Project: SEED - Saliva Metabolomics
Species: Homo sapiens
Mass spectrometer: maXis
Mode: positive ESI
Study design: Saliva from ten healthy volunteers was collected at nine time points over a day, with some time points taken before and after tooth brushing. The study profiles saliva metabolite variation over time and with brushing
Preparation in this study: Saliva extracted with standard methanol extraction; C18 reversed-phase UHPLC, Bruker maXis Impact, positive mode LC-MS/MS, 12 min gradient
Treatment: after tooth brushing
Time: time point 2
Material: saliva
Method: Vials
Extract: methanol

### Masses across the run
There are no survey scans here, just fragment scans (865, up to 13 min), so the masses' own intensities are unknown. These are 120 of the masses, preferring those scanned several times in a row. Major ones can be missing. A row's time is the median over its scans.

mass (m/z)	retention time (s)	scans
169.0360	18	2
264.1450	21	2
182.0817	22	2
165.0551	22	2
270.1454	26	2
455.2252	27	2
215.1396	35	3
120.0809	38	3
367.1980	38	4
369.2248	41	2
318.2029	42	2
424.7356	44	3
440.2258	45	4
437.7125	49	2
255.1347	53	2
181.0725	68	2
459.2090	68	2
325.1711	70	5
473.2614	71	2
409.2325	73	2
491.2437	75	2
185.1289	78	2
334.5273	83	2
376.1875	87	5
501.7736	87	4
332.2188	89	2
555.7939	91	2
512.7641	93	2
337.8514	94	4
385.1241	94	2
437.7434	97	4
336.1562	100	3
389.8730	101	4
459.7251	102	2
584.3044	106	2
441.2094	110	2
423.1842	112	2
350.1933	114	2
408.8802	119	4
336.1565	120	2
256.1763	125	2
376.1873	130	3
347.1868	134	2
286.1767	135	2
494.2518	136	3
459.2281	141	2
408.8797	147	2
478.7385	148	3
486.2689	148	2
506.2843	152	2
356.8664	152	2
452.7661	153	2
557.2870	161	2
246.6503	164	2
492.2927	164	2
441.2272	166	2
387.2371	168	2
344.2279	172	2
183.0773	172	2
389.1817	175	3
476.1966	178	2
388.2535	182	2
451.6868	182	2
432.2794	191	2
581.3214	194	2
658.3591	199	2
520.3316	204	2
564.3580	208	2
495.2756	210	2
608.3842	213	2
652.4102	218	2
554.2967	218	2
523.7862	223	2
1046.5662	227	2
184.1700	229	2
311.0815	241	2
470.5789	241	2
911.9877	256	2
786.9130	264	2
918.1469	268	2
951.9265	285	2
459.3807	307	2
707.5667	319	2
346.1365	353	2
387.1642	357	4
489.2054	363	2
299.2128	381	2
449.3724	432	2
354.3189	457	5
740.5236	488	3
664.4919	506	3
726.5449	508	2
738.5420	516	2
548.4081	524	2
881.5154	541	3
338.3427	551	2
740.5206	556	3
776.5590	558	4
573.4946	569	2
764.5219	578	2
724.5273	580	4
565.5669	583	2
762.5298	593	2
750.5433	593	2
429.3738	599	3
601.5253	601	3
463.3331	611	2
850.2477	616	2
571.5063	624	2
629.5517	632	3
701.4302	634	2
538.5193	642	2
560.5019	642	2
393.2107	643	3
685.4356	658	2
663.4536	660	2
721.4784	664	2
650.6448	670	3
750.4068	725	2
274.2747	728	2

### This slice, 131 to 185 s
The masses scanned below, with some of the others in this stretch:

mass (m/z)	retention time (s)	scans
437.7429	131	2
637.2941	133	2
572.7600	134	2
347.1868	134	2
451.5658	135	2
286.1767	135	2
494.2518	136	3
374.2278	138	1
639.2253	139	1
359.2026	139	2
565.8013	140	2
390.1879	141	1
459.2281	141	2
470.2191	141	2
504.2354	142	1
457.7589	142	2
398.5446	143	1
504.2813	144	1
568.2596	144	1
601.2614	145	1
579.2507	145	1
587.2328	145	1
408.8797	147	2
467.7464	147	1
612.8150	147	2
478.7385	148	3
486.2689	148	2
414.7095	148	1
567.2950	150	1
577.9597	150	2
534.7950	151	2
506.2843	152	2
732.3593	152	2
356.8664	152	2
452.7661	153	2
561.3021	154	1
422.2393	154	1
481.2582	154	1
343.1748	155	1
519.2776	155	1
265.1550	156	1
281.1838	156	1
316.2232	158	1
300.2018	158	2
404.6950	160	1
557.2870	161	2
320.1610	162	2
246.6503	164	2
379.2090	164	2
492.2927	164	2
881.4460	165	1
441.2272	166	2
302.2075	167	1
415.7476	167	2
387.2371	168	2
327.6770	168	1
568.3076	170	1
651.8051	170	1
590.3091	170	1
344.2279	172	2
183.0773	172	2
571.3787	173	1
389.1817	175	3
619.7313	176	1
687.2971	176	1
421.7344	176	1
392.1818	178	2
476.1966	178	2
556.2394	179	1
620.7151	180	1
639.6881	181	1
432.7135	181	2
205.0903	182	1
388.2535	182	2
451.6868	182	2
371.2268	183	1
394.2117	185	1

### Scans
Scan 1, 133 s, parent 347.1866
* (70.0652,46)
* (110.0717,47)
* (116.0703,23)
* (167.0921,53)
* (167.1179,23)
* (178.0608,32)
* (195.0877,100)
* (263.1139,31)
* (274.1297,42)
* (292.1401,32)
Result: Low-mass fragments fit 116.0703 C5H10NO2+, 70.0652 C4H8N+. Commonly read as 70.0652 (proline immonium), though other structures fit. No confident formula. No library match.

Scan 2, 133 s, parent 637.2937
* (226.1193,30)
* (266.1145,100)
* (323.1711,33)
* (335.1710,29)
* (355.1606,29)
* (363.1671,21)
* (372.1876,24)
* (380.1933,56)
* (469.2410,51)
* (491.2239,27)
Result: Formula candidates: C26H45N4O14+, score 0.09. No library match.

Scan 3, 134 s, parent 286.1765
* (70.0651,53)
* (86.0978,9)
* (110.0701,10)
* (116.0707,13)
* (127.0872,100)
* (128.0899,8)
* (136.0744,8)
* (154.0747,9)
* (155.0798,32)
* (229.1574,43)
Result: Ion C13H24N3O4+, likely [M+H]+ of C13H23N3O4; structure open. (p = 0.98).
Peak formulas, by exact mass:
  m/z 127.0872 C6H11N2O+
  m/z 116.0707 C5H10NO2+
  m/z 70.0651 C4H8N+

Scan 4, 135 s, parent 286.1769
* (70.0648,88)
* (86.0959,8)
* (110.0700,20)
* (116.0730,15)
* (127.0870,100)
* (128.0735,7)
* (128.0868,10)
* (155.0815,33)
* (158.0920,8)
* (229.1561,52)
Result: Ion C13H24N3O4+, likely [M+H]+ of C13H23N3O4; structure open. (p = 0.98). Class: Polypeptides.
Peak formulas, by exact mass:
  m/z 229.1561 C11H21N2O3+ (C2H3NO lost)
  m/z 158.0920 C6H12N3O2+
  m/z 155.0815 C7H11N2O2+
  m/z 127.0870 C6H11N2O+
  m/z 86.0959 C5H12N+
  m/z 70.0648 C4H8N+

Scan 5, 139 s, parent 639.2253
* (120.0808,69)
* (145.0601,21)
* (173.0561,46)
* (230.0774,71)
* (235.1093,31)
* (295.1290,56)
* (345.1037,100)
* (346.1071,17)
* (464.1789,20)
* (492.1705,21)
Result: Best ion formula, uncertain: C26H35N6O13+. (p = 0.59).
Candidates for C26H34N6O13 [M+H]+, with the chance of each:
  NC(=O)CC(NC(=O)C(N)CC(=O)O)C(=O)NC(CC(=O)O)C(=O)NC(Cc1ccccc1)C(=O)NC(CCC(=O)O)C(=O)O (in silico) 0.12
  none of these 0.88
Peak formulas, by exact mass:
  m/z 235.1093 C12H15N2O3+
  m/z 230.0774 C8H12N3O5+
  m/z 145.0601 C5H9N2O3+
  m/z 120.0808 C8H10N+

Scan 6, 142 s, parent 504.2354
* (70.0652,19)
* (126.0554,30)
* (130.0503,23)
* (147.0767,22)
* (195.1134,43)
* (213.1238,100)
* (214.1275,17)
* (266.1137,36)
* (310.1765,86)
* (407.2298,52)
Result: Low-mass fragments fit 130.0503 C5H8NO3+, 70.0652 C4H8N+. Commonly read as 70.0652 (proline immonium), though other structures fit. No confident formula. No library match.

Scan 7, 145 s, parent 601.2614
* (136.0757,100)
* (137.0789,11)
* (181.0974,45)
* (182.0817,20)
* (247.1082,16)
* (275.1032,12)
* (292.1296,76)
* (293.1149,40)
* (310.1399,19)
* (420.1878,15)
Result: Ion C28H37N6O9+, likely [M+H]+ of C28H36N6O9; structure open. (p = 0.98). Class: Polypeptides.
Candidates for C28H36N6O9 [M+H]+, with the chance of each:
  NC(=O)CCC(NC(=O)C(N)Cc1ccc(O)cc1)C(=O)NC(CCC(N)=O)C(=O)NC(Cc1ccc(O)cc1)C(=O)O (in silico) 0.22
  none of these 0.78
Peak formulas, by exact mass:
  m/z 420.1878 C19H26N5O6+
  m/z 310.1399 C14H20N3O5+
  m/z 292.1296 C14H18N3O4+
  m/z 247.1082 C13H15N2O3+
  m/z 182.0817 C9H12NO3+
  m/z 181.0974 C9H13N2O2+
  m/z 136.0757 C8H10NO+

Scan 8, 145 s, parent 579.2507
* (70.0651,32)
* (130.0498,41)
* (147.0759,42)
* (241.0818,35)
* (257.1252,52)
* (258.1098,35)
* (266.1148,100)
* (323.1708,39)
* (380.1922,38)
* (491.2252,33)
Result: Low-mass fragments fit 147.0759 C5H11N2O3+, 130.0498 C5H8NO3+, 70.0651 C4H8N+. Commonly read as 70.0651 (proline immonium), though other structures fit. No confident formula. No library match.

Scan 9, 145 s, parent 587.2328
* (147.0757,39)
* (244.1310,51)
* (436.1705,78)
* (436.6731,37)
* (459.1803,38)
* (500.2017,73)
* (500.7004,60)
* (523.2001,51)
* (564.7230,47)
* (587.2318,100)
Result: Low-mass fragments fit 147.0757 C5H11N2O3+. No confident formula. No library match.

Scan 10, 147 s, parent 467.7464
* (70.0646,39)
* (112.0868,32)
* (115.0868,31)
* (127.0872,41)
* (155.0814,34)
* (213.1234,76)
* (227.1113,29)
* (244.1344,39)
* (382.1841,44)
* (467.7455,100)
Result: Low-mass fragments fit 115.0868 C5H11N2O+, 70.0646 C4H8N+. Commonly read as 70.0646 (proline immonium), though other structures fit. No confident formula. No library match.

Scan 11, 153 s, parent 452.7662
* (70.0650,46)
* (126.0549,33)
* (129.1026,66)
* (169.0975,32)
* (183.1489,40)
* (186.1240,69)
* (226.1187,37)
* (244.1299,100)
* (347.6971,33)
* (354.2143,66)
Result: Low-mass fragments fit 70.0650 C4H8N+. Commonly read as 70.0650 (proline immonium), though other structures fit. No confident formula. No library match.

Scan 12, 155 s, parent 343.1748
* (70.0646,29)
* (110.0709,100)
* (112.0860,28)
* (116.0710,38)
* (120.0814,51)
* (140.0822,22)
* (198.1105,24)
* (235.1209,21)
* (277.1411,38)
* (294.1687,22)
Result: Low-mass fragments fit 120.0814 C8H10N+, 116.0710 C5H10NO2+, 110.0709 C5H8N3+, 70.0646 C4H8N+. Commonly read as 120.0814 (phenylalanine immonium), 110.0709 (histidine immonium), 70.0646 (proline immonium), though other structures fit. No confident formula. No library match.

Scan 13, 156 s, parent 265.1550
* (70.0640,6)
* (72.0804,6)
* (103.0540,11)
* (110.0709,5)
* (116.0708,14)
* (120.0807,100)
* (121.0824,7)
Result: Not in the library, but it fragments like Phenylalanylisoleucine (CCC(C)C(NC(=O)C(N)Cc1ccccc1)C(=O)O) offset by -14.0157 = -CH2. That gives C14H20N2O3 ([M+H]+). Most simply one CH2 fewer (demethylated form or lower homolog), position undetermined. The formula is firmer than the structure.
Peak formulas, by exact mass:
  m/z 120.0807 C8H10N+
  m/z 116.0708 C5H10NO2+
  m/z 103.0540 C8H7+
  m/z 72.0804 C4H10N+
  m/z 70.0640 C4H8N+

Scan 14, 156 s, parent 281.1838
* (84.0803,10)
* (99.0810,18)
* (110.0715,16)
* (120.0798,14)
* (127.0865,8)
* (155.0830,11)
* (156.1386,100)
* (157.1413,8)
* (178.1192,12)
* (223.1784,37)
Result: Low-mass fragments fit 84.0803 C5H10N+. No confident formula. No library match.

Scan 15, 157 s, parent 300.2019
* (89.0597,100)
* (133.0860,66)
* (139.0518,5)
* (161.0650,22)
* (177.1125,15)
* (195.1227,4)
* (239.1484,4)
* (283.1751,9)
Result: C12H26O7, seen as [M+NH4]+; assigned to Hexaethylene glycol, OCCOCCOCCOCCOCCOCCO. (p = 0.92). Class: Organooxygen compounds.
Candidates for C12H26O7 [M+NH4]+, with the chance of each:
  Hexaethylene glycol, OCCOCCOCCOCCOCCOCCO 0.92
  none of these 0.08
Peak formulas, by exact mass:
  m/z 283.1751 C12H27O7+ (NH3 lost)
  m/z 239.1484 C10H23O6+ (C2H7NO lost)
  m/z 195.1227 C8H19O5+
  m/z 133.0860 C6H13O3+
  m/z 89.0597 C4H9O2+

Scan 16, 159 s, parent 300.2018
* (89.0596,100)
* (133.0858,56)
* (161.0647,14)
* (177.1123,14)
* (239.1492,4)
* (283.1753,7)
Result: Formula C12H26O7, ion [M+NH4]+. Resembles Hexaethylene glycol (OCCOCCOCCOCCOCCOCCO) but not peak for peak; possibly an isomer. (Organic oxygen compounds > Organooxygen compounds).
Peak formulas, by exact mass:
  m/z 133.0858 C6H13O3+
  m/z 89.0596 C4H9O2+

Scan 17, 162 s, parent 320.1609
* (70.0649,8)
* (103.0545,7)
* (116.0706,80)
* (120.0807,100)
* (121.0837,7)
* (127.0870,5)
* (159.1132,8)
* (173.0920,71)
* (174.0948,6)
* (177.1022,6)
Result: [M+H]+ of C16H21N3O4; probably Phe-Gly-Pro, NC(Cc1ccccc1)C(=O)NCC(=O)N1CCCC1C(=O)O or a near isomer. (p = 0.74). Class: Carboxylic acids and derivatives.
Peak formulas, by exact mass:
  m/z 177.1022 C10H13N2O+
  m/z 173.0920 C7H13N2O3+
  m/z 159.1132 C7H15N2O2+
  m/z 127.0870 C6H11N2O+
  m/z 120.0807 C8H10N+
  m/z 116.0706 C5H10NO2+
  m/z 103.0545 C8H7+
  m/z 70.0649 C4H8N+

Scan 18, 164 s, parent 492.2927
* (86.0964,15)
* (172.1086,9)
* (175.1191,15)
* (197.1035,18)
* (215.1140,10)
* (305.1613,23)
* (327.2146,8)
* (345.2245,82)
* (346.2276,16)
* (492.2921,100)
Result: Ion C23H38N7O5+, likely [M+H]+ of C23H37N7O5; structure open. (p = 0.95).
Candidates for C23H37N7O5 [M+H]+, with the chance of each:
  CCC(C)C(N)C(=O)NCC(=O)NC(CCCNC(=N)N)C(=O)NC(Cc1ccccc1)C(=O)O (in silico) 0.17
  none of these 0.83
Peak formulas, by exact mass:
  m/z 492.2921 precursor
  m/z 345.2245 C14H29N6O4+
  m/z 305.1613 C15H21N4O3+
  m/z 215.1140 C8H15N4O3+
  m/z 197.1035 C8H13N4O2+
  m/z 175.1191 C6H15N4O2+
  m/z 172.1086 C7H14N3O2+
  m/z 86.0964 C5H12N+

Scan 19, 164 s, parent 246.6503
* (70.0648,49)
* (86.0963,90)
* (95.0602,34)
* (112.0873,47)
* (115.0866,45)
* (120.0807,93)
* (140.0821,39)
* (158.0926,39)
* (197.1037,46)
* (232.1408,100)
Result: No confident formula. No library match.

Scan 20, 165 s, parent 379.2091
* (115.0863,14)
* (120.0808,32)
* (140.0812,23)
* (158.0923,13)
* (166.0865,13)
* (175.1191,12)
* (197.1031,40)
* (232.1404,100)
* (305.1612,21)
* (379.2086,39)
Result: Tentatively Gly-Arg-Phe, NCC(=O)NC(CCCN=C(N)N)C(=O)NC(Cc1ccccc1)C(=O)O or a related isomer (C17H26N6O4, [M+H]+). (p = 0.51). Class: Polypeptides.
Peak formulas, by exact mass:
  m/z 379.2086 precursor
  m/z 305.1612 C15H21N4O3+ (C2H6N2O lost)
  m/z 232.1404 C8H18N5O3+
  m/z 197.1031 C8H13N4O2+
  m/z 175.1191 C6H15N4O2+
  m/z 166.0865 C9H12NO2+
  m/z 158.0923 C6H12N3O2+
  m/z 140.0812 C6H10N3O+
  m/z 120.0808 C8H10N+
  m/z 115.0863 C5H11N2O+

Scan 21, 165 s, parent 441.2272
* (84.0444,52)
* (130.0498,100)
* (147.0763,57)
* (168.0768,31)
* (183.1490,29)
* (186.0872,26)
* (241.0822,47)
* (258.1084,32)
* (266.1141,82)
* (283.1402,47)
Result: Low-mass fragments fit 147.0763 C5H11N2O3+, 130.0498 C5H8NO3+, 84.0444 C4H6NO+. Commonly read as 84.0444 (glutamate or glutamine fragment), though other structures fit. No confident formula. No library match.

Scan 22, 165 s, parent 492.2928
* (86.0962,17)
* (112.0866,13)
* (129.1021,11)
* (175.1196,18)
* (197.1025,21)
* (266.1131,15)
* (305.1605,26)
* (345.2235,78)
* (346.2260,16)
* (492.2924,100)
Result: Ion C23H38N7O5+, likely [M+H]+ of C23H37N7O5; structure open. (p = 0.95). Class: Polypeptides.
Candidates for C23H37N7O5 [M+H]+, with the chance of each:
  CCC(C)C(N)C(=O)NCC(=O)NC(CCCNC(=N)N)C(=O)NC(Cc1ccccc1)C(=O)O (in silico) 0.17
  none of these 0.83
Peak formulas, by exact mass:
  m/z 492.2924 precursor
  m/z 345.2235 C14H29N6O4+
  m/z 305.1605 C15H21N4O3+
  m/z 266.1131 C12H16N3O4+
  m/z 175.1196 C6H15N4O2+
  m/z 129.1021 C6H13N2O+
  m/z 112.0866 C5H10N3+
  m/z 86.0962 C5H12N+

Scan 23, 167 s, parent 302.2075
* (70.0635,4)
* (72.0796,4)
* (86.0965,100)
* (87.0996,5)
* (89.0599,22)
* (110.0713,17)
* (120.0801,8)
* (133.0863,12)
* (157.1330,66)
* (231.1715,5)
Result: Ion C14H28N3O4+, likely [M+H]+ of C14H27N3O4; structure open. (p = 0.96).
Peak formulas, by exact mass:
  m/z 231.1715 C11H23N2O3+ (C3H5NO lost)
  m/z 157.1330 C8H17N2O+
  m/z 120.0801 C8H10N+
  m/z 110.0713 C5H8N3+
  m/z 86.0965 C5H12N+

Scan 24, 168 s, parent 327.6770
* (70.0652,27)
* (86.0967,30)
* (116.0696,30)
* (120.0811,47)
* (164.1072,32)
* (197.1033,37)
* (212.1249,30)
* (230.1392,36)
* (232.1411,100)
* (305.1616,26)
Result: Low-mass fragments fit 120.0811 C8H10N+, 116.0696 C5H10NO2+, 86.0967 C5H12N+, 70.0652 C4H8N+. Commonly read as 120.0811 (phenylalanine immonium), 86.0967 (leucine or isoleucine immonium), 70.0652 (proline immonium), though other structures fit. No confident formula. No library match.

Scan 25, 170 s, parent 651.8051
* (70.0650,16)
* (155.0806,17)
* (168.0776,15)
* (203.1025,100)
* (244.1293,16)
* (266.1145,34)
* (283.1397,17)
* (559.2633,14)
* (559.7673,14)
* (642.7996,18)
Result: Low-mass fragments fit 70.0650 C4H8N+. Commonly read as 70.0650 (proline immonium), though other structures fit. No confident formula. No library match.

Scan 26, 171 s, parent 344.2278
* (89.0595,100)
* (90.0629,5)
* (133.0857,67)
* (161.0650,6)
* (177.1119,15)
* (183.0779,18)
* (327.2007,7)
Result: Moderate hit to heptaethylene glycol, OCCOCCOCCOCCOCCOCCOCCO; C14H30O8 as [M+NH4]+. The formula is firmer than the structure.
Peak formulas, by exact mass:
  m/z 133.0857 C6H13O3+
  m/z 89.0595 C4H9O2+

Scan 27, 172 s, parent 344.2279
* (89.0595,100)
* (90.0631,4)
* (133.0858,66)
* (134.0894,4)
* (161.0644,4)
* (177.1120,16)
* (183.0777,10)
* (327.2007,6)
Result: Formula C14H30O8, ion [M+NH4]+. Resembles heptaethylene glycol (OCCOCCOCCOCCOCCOCCOCCO) but not peak for peak; possibly an isomer. (Organic oxygen compounds / Organooxygen compounds).
Peak formulas, by exact mass:
  m/z 133.0858 C6H13O3+
  m/z 89.0595 C4H9O2+

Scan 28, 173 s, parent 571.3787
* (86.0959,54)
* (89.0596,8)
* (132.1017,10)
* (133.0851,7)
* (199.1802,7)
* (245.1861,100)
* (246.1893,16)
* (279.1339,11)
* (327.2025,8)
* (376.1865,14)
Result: Low-mass fragments fit 89.0596 C4H9O2+, 86.0959 C5H12N+. Commonly read as 86.0959 (leucine or isoleucine immonium), though other structures fit. No confident formula. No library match.

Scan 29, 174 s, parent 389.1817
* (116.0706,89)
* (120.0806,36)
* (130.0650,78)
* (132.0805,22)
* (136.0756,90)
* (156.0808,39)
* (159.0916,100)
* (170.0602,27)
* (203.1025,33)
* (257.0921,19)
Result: [M+H]+ of C19H24N4O5; probably NC(Cc1c[nH]c2ccccc12)C(=O)NC(CO)C(=O)N1CCCC1C(=O)O or a near isomer. (p = 0.77). Class: Carboxylic acids and derivatives.
Peak formulas, by exact mass:
  m/z 257.0921 C14H13N2O3+
  m/z 203.1025 C8H15N2O4+
  m/z 170.0602 C11H8NO+
  m/z 159.0916 C10H11N2+
  m/z 156.0808 C11H10N+
  m/z 136.0756 C8H10NO+
  m/z 132.0805 C9H10N+
  m/z 130.0650 C9H8N+
  m/z 120.0806 C8H10N+
  m/z 116.0706 C5H10NO2+

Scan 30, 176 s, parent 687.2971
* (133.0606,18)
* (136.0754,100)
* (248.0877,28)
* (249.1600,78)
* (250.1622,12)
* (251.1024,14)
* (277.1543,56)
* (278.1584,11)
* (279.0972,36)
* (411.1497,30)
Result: Ion C32H43N6O11+, likely [M+H]+ of C32H42N6O11; structure open. (p = 0.96).
Peak formulas, by exact mass:
  m/z 277.1543 C15H21N2O3+
  m/z 249.1600 C14H21N2O2+
  m/z 248.0877 C8H14N3O6+
  m/z 136.0754 C8H10NO+
  m/z 133.0606 C4H9N2O3+

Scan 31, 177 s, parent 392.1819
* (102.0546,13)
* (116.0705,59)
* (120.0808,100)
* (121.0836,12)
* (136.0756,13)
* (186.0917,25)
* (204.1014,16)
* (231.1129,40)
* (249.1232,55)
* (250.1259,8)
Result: [M+H]+ of C19H25N3O6; probably Glu-Phe-Pro, NC(CCC(=O)O)C(=O)NC(Cc1ccccc1)C(=O)N1CCCC1C(=O)O or a near isomer. (p = 0.74). Class: Carboxylic acids and derivatives.
Peak formulas, by exact mass:
  m/z 249.1232 C13H17N2O3+
  m/z 231.1129 C13H15N2O2+
  m/z 204.1014 C12H14NO2+
  m/z 186.0917 C12H12NO+
  m/z 136.0756 C8H10NO+
  m/z 120.0808 C8H10N+
  m/z 116.0705 C5H10NO2+
  m/z 102.0546 C4H8NO2+

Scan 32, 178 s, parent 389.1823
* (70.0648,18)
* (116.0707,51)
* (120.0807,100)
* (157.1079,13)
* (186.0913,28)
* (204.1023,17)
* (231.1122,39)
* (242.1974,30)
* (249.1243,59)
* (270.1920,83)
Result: Best ion formula, uncertain: C19H25N4O5+. (p = 0.56).
Peak formulas, by exact mass:
  m/z 249.1243 C13H17N2O3+
  m/z 231.1122 C13H15N2O2+
  m/z 204.1023 C12H14NO2+
  m/z 186.0913 C12H12NO+
  m/z 157.1079 C6H13N4O+
  m/z 120.0807 C8H10N+
  m/z 116.0707 C5H10NO2+
  m/z 70.0648 C4H8N+

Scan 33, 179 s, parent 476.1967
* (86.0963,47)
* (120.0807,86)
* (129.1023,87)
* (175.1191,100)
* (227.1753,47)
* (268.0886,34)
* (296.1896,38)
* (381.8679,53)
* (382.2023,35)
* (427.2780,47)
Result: Best ion formula, uncertain: C18H30N5O10+. This spectrum alone may not be enough to confirm it. (p = 0.67).
Peak formulas, by exact mass:
  m/z 296.1896 C17H22N5+
  m/z 268.0886 C6H14N5O7+
  m/z 227.1753 C12H23N2O2+
  m/z 175.1191 C6H15N4O2+
  m/z 129.1023 C6H13N2O+
  m/z 120.0807 C8H10N+
  m/z 86.0963 C5H12N+

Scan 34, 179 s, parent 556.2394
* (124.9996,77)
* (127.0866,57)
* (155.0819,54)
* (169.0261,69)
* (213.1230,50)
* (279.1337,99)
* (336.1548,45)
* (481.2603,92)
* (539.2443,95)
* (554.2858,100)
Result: Ion C27H34N5O8+, likely [M+H]+ of C27H33N5O8; structure open. A better scan would help confirm this. (p = 0.86).
Candidates for C27H33N5O8 [M+H]+, with the chance of each:
  NCC(=O)NC(Cc1ccc(O)cc1)C(=O)NCC(=O)N1CCCC1C(=O)NC(Cc1ccc(O)cc1)C(=O)O (in silico) 0.17
  none of these 0.83
Peak formulas, by exact mass:
  m/z 336.1548 C16H22N3O5+
  m/z 279.1337 C14H19N2O4+
  m/z 213.1230 C10H17N2O3+
  m/z 155.0819 C7H11N2O2+
  m/z 127.0866 C6H11N2O+

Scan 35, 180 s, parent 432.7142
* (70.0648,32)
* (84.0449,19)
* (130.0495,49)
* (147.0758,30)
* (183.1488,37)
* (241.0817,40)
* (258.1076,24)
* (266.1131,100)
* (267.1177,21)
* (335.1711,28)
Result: Low-mass fragments fit 147.0758 C5H11N2O3+, 84.0449 C4H6NO+, 70.0648 C4H8N+. Commonly read as 84.0449 (glutamate or glutamine fragment), 70.0648 (proline immonium), though other structures fit. No confident formula. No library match.

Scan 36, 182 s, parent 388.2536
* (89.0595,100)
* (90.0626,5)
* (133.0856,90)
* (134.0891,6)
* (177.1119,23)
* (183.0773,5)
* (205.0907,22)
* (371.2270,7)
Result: Likely Octaethylene glycol, OCCOCCOCCOCCOCCOCCOCCOCCO (C16H34O9, [M+NH4]+). (p = 0.87). Class: Organooxygen compounds.
Candidates for C16H34O9 [M+NH4]+, with the chance of each:
  Octaethylene glycol, OCCOCCOCCOCCOCCOCCOCCOCCO 0.87
  none of these 0.13
Peak formulas, by exact mass:
  m/z 371.2270 C16H35O9+ (NH3 lost)
  m/z 177.1119 C8H17O4+
  m/z 133.0856 C6H13O3+
  m/z 89.0595 C4H9O2+

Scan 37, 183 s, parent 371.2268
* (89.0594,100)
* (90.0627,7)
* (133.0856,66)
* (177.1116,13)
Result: Elutes with scan 36, and together they fit one molecule, C16H34O9, as [M+NH4]+ there and [M+H]+ here. C16H34O9, seen as [M+H]+; assigned to Octaethylene glycol, OCCOCCOCCOCCOCCOCCOCCOCCO. (p = 0.92). Class: Organooxygen compounds.
Candidates for C16H34O9 [M+H]+, with the chance of each:
  Octaethylene glycol, OCCOCCOCCOCCOCCOCCOCCOCCO 0.92
  none of these 0.08
Peak formulas, by exact mass:
  m/z 177.1116 C8H17O4+
  m/z 133.0856 C6H13O3+
  m/z 89.0594 C4H9O2+

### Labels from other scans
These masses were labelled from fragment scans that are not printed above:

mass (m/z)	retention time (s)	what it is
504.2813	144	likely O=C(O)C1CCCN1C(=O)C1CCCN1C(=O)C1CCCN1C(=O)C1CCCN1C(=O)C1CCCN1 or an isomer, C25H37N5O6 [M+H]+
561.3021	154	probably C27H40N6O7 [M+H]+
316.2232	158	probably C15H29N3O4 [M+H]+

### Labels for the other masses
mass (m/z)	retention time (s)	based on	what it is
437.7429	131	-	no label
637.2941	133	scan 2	no label
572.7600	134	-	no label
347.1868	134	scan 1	no label
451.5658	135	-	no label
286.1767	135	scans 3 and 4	probably C13H23N3O4 [M+H]+
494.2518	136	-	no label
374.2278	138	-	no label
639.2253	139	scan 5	tentatively C26H35N6O13+
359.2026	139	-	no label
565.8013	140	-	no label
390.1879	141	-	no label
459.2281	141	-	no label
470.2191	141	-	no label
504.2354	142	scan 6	no label
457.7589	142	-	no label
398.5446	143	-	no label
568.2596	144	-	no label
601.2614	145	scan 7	probably C28H36N6O9 [M+H]+
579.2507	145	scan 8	no label
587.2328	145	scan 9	no label
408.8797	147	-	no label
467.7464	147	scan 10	no label
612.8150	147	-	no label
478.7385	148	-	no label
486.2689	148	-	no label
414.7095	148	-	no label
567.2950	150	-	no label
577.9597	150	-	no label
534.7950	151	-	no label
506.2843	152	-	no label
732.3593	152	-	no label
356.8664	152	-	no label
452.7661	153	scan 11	no label
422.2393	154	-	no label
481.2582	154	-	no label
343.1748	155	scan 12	no label
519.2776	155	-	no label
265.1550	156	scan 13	probably C14H20N2O3 [M+H]+
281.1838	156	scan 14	no label
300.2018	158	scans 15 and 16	Hexaethylene glycol, C12H26O7 [M+NH4]+, usually a lab contaminant
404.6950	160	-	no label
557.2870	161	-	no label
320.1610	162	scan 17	likely Phe-Gly-Pro or an isomer, C16H21N3O4 [M+H]+
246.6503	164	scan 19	no label
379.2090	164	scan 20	tentatively Gly-Arg-Phe or an isomer, C17H26N6O4 [M+H]+
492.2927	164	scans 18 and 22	probably C23H37N7O5 [M+H]+
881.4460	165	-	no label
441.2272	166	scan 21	no label
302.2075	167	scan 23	probably C14H27N3O4 [M+H]+
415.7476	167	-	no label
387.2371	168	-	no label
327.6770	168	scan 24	no label
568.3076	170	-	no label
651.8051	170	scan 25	no label
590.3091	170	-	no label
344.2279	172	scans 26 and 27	tentatively heptaethylene glycol or an isomer, C14H30O8 [M+NH4]+, usually a lab contaminant
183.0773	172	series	likely a PEG-type polymer or detergent, in a series with steps of C2H4O
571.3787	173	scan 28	no label
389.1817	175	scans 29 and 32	likely NC(Cc1c[nH]c2ccccc12)C(=O)NC(CO)C(=O)N1CCCC1C(=O)O or an isomer, C19H24N4O5 [M+H]+
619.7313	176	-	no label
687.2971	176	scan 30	probably C32H42N6O11 [M+H]+
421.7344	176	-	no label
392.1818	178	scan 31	likely Glu-Phe-Pro or an isomer, C19H25N3O6 [M+H]+
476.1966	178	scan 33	tentatively C18H30N5O10+
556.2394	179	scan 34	probably C27H33N5O8 [M+H]+
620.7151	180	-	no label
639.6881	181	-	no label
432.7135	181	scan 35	no label
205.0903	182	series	likely a PEG-type polymer or detergent, in a series with steps of C2H4O
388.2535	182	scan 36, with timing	probably [M+NH4]+ of the molecule that gives 371.2268 (Octaethylene glycol), usually a lab contaminant
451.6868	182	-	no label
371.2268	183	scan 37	Octaethylene glycol, C16H34O9 [M+H]+, usually a lab contaminant
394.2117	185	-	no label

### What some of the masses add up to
- At 183 s, 2 masses probably come from one molecule, Octaethylene glycol (C16H34O9), usually a lab contaminant: 371.2268 [M+H]+ and 388.2535 [M+NH4]+.